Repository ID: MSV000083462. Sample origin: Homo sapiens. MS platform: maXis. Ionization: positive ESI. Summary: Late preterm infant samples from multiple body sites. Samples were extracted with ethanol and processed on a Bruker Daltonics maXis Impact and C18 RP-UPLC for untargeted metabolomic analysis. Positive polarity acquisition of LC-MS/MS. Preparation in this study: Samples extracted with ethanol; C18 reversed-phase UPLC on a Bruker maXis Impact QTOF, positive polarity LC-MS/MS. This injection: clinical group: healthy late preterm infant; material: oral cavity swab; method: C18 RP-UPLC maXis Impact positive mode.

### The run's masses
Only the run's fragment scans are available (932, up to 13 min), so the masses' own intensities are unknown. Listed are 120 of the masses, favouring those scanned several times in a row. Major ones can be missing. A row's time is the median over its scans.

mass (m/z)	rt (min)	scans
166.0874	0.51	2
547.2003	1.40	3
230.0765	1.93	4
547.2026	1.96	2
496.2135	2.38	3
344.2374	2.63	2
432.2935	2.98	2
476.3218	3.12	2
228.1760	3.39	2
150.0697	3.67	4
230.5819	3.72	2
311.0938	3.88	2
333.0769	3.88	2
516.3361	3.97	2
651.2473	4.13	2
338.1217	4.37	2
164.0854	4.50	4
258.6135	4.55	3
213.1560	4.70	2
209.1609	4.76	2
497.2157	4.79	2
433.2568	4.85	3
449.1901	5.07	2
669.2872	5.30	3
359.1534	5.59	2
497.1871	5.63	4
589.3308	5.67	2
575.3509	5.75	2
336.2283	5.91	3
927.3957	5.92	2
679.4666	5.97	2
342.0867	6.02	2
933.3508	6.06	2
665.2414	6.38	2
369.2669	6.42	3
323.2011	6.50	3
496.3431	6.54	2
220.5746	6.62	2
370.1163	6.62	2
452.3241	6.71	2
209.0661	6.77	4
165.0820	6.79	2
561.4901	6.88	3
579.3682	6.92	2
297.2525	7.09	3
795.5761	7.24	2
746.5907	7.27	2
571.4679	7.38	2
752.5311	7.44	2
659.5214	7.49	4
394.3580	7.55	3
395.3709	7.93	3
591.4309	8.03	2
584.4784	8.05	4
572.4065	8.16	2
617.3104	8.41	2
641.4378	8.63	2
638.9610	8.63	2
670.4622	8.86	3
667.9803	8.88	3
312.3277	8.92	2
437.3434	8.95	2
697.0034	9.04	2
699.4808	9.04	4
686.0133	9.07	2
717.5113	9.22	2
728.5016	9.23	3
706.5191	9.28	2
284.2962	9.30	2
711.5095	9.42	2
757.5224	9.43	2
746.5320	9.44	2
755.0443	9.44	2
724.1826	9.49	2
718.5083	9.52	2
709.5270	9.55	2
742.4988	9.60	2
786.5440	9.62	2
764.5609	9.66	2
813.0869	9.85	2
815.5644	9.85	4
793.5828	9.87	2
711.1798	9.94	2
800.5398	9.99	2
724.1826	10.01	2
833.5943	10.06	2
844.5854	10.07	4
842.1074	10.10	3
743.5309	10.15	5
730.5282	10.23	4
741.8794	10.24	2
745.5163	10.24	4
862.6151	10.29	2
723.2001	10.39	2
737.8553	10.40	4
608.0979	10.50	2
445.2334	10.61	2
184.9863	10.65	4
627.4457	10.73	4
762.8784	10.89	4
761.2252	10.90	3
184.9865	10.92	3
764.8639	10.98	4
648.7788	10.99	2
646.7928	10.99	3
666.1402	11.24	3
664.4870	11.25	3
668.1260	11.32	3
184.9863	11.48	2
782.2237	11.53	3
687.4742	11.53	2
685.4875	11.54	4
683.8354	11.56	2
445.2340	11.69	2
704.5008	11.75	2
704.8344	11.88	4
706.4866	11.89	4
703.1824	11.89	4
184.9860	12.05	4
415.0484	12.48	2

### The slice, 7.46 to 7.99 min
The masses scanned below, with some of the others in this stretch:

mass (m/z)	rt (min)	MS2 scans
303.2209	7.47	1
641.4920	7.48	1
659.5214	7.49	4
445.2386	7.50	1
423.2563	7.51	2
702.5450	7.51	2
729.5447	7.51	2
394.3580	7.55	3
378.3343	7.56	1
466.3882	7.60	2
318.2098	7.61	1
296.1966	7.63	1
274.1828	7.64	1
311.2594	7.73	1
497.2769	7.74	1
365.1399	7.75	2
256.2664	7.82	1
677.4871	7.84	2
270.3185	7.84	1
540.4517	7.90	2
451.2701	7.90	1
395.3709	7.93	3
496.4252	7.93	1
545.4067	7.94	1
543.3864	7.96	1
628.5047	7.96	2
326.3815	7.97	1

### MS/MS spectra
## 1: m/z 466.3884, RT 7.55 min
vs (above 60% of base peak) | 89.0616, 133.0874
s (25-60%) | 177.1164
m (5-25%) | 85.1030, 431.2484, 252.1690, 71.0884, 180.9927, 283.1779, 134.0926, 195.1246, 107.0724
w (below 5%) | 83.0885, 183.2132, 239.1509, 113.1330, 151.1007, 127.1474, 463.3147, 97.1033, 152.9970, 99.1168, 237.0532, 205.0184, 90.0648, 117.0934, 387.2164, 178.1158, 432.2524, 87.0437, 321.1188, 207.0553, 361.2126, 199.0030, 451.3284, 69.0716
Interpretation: By mass alone: 89.0616 C4H9O2+, 85.1030 C6H13+. Possible markers: 89.0616 (polyethylene glycol unit).

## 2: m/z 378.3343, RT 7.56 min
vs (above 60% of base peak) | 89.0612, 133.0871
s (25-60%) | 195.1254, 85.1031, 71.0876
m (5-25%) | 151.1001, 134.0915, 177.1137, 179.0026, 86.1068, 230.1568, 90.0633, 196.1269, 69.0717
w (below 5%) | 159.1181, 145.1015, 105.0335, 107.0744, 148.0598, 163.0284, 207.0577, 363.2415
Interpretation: By mass alone: 89.0612 C4H9O2+, 85.1031 C6H13+, 69.0717 C5H9+. Possible markers: 89.0612 (polyethylene glycol unit).

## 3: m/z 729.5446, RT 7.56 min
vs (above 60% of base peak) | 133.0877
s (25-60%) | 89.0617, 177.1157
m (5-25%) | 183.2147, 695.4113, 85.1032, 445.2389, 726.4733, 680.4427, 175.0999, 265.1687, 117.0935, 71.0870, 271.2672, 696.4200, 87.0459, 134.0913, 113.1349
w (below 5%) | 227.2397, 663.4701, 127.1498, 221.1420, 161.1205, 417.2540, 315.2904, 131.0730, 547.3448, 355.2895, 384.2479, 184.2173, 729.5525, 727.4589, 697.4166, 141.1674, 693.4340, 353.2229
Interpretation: Best ion formula, uncertain: C37H77O13+. This ion alone may not settle the call.
Annotated peaks: m/z 71.0870 C5H11+ | m/z 85.1032 C6H13+ | m/z 87.0459 C4H7O2+ | m/z 89.0617 C4H9O2+ | m/z 127.1498 C9H19+ | m/z 133.0877 C6H13O3+ | m/z 227.2397 C15H31O+ | m/z 663.4701 C35H67O11+

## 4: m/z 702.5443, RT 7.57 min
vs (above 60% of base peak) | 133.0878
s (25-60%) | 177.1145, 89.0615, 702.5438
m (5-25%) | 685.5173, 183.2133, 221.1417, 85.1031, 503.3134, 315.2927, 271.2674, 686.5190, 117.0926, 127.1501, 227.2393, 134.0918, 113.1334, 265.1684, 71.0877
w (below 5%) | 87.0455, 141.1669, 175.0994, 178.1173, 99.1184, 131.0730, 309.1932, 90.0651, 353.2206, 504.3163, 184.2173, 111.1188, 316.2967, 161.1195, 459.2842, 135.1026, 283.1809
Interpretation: Best ion formula, uncertain: C35H76NO12+. This scan alone may not settle the call.
Annotated peaks: m/z 85.1031 C6H13+ | m/z 87.0455 C4H7O2+ | m/z 89.0615 C4H9O2+ | m/z 113.1334 C8H17+ | m/z 117.0926 C6H13O2+ | m/z 127.1501 C9H19+ | m/z 133.0878 C6H13O3+ | m/z 227.2393 C15H31O+ | m/z 685.5173 C35H73O12+ | m/z 702.5438 C35H76NO12+ precursor

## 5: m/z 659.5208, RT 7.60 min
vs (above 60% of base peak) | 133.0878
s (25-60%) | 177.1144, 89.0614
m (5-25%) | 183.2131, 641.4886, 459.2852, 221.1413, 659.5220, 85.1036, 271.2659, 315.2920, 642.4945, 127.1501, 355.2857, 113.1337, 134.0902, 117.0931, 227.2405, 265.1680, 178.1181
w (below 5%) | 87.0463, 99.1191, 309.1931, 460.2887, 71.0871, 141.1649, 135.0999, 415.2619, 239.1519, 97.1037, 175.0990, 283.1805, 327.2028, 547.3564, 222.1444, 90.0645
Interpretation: Best ion formula, uncertain: C39H72NaO6+. This spectrum alone may not be enough to confirm it.
Annotated peaks: m/z 113.1337 C8H17+ | m/z 117.0931 C6H13O2+ | m/z 127.1501 C9H19+ | m/z 183.2131 C13H27+ | m/z 265.1680 C12H25O6+ | m/z 271.2659 C17H35O2+ | m/z 315.2920 C19H39O3+ | m/z 659.5220 C39H72NaO6+ precursor

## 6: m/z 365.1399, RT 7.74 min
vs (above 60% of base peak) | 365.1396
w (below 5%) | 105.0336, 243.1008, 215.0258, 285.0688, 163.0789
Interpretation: C20H22NaO5+; most likely C20H22O5 as [M+Na]+. No structure assigned.

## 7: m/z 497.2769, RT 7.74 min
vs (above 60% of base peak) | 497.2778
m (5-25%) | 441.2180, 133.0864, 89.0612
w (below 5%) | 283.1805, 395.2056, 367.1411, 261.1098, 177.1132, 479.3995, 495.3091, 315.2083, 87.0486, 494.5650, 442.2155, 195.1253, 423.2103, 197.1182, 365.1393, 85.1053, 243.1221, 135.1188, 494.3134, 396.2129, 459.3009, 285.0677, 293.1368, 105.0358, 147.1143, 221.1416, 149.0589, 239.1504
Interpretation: Best ion formula, uncertain: C24H42NaO9+. This scan alone may not settle the call.
Annotated peaks: m/z 89.0612 C4H9O2+ | m/z 133.0864 C6H13O3+ | m/z 135.1188 C10H15+ | m/z 177.1132 C8H17O4+ | m/z 195.1253 C8H19O5+ | m/z 197.1182 C11H17O3+ | m/z 239.1504 C10H23O6+ | m/z 293.1368 C14H22NaO5+ | m/z 367.1411 C16H24NaO8+ | m/z 497.2778 C24H42NaO9+ precursor

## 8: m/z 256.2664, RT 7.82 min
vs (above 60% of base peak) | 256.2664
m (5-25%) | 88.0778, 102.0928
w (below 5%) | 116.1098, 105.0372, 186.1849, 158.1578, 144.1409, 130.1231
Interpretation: Best ion formula, uncertain: C16H34NO+. This scan alone may not settle the call.
Candidates for C16H33NO [M+H]+, with the chance of each: Palmitamide, CCCCCCCCCCCCCCCC(N)=O, p=0.19 | not listed, p=0.81
Annotated peaks: m/z 88.0778 C4H10NO+ | m/z 102.0928 C5H12NO+ | m/z 130.1231 C7H16NO+ | m/z 186.1849 C11H24NO+ | m/z 256.2664 C16H34NO+ precursor

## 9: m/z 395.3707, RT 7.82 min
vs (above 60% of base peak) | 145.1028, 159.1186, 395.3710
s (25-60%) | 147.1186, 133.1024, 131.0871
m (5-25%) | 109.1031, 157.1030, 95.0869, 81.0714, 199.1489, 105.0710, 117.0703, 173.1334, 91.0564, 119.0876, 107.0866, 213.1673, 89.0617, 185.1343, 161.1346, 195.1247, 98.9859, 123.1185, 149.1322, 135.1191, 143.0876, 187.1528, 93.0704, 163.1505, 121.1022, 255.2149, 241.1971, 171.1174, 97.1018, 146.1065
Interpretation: C29H47+; most likely C29H50O2 as [M+H-2H2O]+. No structure assigned. Class: Steroids and steroid derivatives.
Annotated peaks: m/z 81.0714 C6H9+ | m/z 93.0704 C7H9+ | m/z 95.0869 C7H11+ | m/z 97.1018 C7H13+ | m/z 105.0710 C8H9+ | m/z 107.0866 C8H11+ | m/z 109.1031 C8H13+ | m/z 117.0703 C9H9+ | m/z 119.0876 C9H11+ | m/z 121.1022 C9H13+ | m/z 123.1185 C9H15+ | m/z 131.0871 C10H11+ | m/z 133.1024 C10H13+ | m/z 143.0876 C11H11+ | m/z 145.1028 C11H13+ | m/z 147.1186 C11H15+ | m/z 149.1322 C11H17+ | m/z 157.1030 C12H13+ | m/z 159.1186 C12H15+ | m/z 161.1346 C12H17+ | m/z 171.1174 C13H15+ | m/z 173.1334 C13H17+ | m/z 185.1343 C14H17+ | m/z 199.1489 C15H19+ | m/z 241.1971 C18H25+ | m/z 395.3710 C29H47+ precursor

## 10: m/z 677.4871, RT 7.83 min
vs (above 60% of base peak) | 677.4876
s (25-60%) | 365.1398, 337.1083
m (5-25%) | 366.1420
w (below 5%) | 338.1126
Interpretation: Best ion formula, uncertain: C34H70NaO11+. This ion alone may not settle the call.

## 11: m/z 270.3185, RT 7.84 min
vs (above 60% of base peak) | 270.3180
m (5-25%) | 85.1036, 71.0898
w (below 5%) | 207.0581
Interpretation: Ion formula C18H40N+; adduct and structure open. This scan alone may not settle the call.

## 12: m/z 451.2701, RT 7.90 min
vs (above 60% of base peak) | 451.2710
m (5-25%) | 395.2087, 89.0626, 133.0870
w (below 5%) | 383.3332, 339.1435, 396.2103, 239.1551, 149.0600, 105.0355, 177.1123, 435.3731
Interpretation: C23H40NaO7+; most likely C23H40O7 as [M+Na]+. No structure assigned. This ion alone may not settle the call.
Annotated peaks: m/z 105.0355 C7H5O+ | m/z 133.0870 C6H13O3+ | m/z 149.0600 C9H9O2+ | m/z 177.1123 C8H17O4+ | m/z 339.1435 C15H24NaO7+ | m/z 395.2087 C19H32NaO7+ | m/z 451.2710 C23H40NaO7+ precursor

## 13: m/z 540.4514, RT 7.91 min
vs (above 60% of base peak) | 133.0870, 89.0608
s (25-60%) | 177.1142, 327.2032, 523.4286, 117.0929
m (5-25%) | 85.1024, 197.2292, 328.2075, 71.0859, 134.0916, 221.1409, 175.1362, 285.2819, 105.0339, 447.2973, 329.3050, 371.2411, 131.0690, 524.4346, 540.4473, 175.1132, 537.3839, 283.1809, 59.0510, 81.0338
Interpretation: Tentatively CCCCCCCCCCCCCCOCCOCCOCCOCCOCCOCCOCCO or a related isomer (C28H58O8, [M+NH4]+). This scan alone may not settle the call.
Annotated peaks: m/z 59.0510 C3H7O+ | m/z 71.0859 C5H11+ | m/z 81.0338 C5H5O+ | m/z 85.1024 C6H13+ | m/z 105.0339 C7H5O+ | m/z 117.0929 C6H13O2+ | m/z 131.0690 C6H11O3+ | m/z 175.1132 C12H15O+ | m/z 285.2819 C18H37O2+ | m/z 327.2032 C14H31O8+ | m/z 540.4473 C28H62NO8+ precursor

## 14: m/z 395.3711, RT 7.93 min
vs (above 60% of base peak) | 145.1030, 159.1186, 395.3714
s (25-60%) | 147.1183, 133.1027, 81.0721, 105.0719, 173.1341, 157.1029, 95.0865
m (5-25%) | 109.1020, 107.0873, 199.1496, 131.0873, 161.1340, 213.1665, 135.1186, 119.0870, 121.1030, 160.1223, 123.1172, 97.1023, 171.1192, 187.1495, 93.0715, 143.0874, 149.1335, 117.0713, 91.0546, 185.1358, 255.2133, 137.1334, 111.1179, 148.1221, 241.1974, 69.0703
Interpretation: C29H47+; most likely C29H50O2 as [M+H-2H2O]+. No structure assigned. Class: Steroids and steroid derivatives.
Annotated peaks: m/z 69.0703 C5H9+ | m/z 91.0546 C7H7+ | m/z 93.0715 C7H9+ | m/z 95.0865 C7H11+ | m/z 97.1023 C7H13+ | m/z 105.0719 C8H9+ | m/z 107.0873 C8H11+ | m/z 109.1020 C8H13+ | m/z 111.1179 C8H15+ | m/z 117.0713 C9H9+ | m/z 119.0870 C9H11+ | m/z 121.1030 C9H13+ | m/z 123.1172 C9H15+ | m/z 131.0873 C10H11+ | m/z 133.1027 C10H13+ | m/z 135.1186 C10H15+ | m/z 137.1334 C10H17+ | m/z 143.0874 C11H11+ | m/z 145.1030 C11H13+ | m/z 147.1183 C11H15+ | m/z 149.1335 C11H17+ | m/z 157.1029 C12H13+ | m/z 159.1186 C12H15+ | m/z 161.1340 C12H17+ | m/z 173.1341 C13H17+ | m/z 187.1495 C14H19+ | m/z 199.1496 C15H19+ | m/z 213.1665 C16H21+ | m/z 241.1974 C18H25+ | m/z 255.2133 C19H27+ | m/z 395.3714 C29H47+ precursor

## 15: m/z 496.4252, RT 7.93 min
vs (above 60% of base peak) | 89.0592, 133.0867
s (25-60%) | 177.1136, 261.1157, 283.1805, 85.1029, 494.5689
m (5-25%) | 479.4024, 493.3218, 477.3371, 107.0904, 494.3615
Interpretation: C26H58NO7+; most likely C26H54O7 as [M+NH4]+. No structure assigned. This scan alone may not settle the call.
Candidates for C26H54O7 [M+NH4]+, with the chance of each: 3,6,9,12,15,18-Hexaoxadotriacontan-1-ol, CCCCCCCCCCCCCCOCCOCCOCCOCCOCCOCCO, p=0.28 | CCCCCCCCCCCCC(C)OCCOCCOCCOCCOCCOCCO (in silico), p=0.05 | not listed, p=0.67
Annotated peaks: m/z 85.1029 C6H13+

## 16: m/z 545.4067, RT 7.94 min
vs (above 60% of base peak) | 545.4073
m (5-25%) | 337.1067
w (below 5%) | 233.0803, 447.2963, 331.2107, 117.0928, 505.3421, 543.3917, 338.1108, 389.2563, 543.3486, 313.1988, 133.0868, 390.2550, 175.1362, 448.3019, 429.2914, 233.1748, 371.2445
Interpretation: Comes out with scan 13, and together they fit one molecule, C28H58O8, as [M+NH4]+ there and [M+Na]+ here. So this ion is probably C28H58NaO8+.

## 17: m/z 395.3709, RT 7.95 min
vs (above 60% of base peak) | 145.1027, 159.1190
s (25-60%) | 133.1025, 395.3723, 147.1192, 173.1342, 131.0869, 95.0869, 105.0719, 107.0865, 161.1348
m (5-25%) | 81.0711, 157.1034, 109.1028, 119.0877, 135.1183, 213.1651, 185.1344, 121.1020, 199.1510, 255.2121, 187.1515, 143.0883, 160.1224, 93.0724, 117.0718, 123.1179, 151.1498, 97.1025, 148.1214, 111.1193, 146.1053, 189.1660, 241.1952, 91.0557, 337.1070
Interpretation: C29H47+; most likely C29H50O2 as [M+H-2H2O]+. No structure assigned. Class: Steroids and steroid derivatives.
Annotated peaks: m/z 81.0711 C6H9+ | m/z 91.0557 C7H7+ | m/z 95.0869 C7H11+ | m/z 97.1025 C7H13+ | m/z 105.0719 C8H9+ | m/z 107.0865 C8H11+ | m/z 109.1028 C8H13+ | m/z 117.0718 C9H9+ | m/z 121.1020 C9H13+ | m/z 123.1179 C9H15+ | m/z 131.0869 C10H11+ | m/z 133.1025 C10H13+ | m/z 135.1183 C10H15+ | m/z 145.1027 C11H13+ | m/z 151.1498 C11H19+ | m/z 159.1190 C12H15+ | m/z 173.1342 C13H17+ | m/z 185.1344 C14H17+ | m/z 189.1660 C14H21+ | m/z 213.1651 C16H21+ | m/z 241.1952 C18H25+ | m/z 255.2121 C19H27+ | m/z 395.3723 C29H47+ precursor

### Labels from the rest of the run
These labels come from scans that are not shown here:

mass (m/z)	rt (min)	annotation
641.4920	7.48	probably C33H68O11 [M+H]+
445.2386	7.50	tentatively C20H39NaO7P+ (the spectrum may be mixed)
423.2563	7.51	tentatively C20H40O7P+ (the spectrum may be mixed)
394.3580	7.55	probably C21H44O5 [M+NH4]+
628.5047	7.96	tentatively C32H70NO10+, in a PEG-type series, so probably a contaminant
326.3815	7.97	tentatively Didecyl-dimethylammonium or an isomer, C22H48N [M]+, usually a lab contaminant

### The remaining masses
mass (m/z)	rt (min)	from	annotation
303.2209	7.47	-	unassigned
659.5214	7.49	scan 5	tentatively C39H72NaO6+
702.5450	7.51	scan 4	tentatively C35H76NO12+
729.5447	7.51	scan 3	tentatively C37H77O13+
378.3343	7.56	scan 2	unassigned
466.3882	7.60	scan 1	unassigned
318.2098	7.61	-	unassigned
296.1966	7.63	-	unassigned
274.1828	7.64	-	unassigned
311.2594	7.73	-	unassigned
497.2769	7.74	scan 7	tentatively C24H42NaO9+
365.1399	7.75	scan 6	probably C20H22O5 [M+Na]+
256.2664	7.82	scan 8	tentatively C16H34NO+
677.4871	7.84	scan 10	tentatively C34H70NaO11+
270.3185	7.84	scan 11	probably C18H40N+
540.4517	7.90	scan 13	tentatively CCCCCCCCCCCCCCOCCOCCOCCOCCOCCOCCOCCO or an isomer, C28H58O8 [M+NH4]+, usually a lab contaminant
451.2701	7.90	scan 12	probably C23H40O7 [M+Na]+
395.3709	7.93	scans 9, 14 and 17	probably C29H50O2 [M+H-2H2O]+
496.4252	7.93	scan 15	probably C26H54O7 [M+NH4]+, in a PEG-type series, so probably a contaminant
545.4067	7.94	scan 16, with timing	probably [M+Na]+ of the molecule that gives 540.4517 (tentatively CCCCCCCCCCCCCCOCCOCCOCCOCCOCCOCCOCCO or an isomer), usually a lab contaminant
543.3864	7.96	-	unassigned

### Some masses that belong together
- At 7.90 min, 2 masses probably come from one molecule, tentatively CCCCCCCCCCCCCCOCCOCCOCCOCCOCCOCCOCCO or an isomer (C28H58O8), usually a lab contaminant: 540.4517 [M+NH4]+ and 545.4067 [M+Na]+.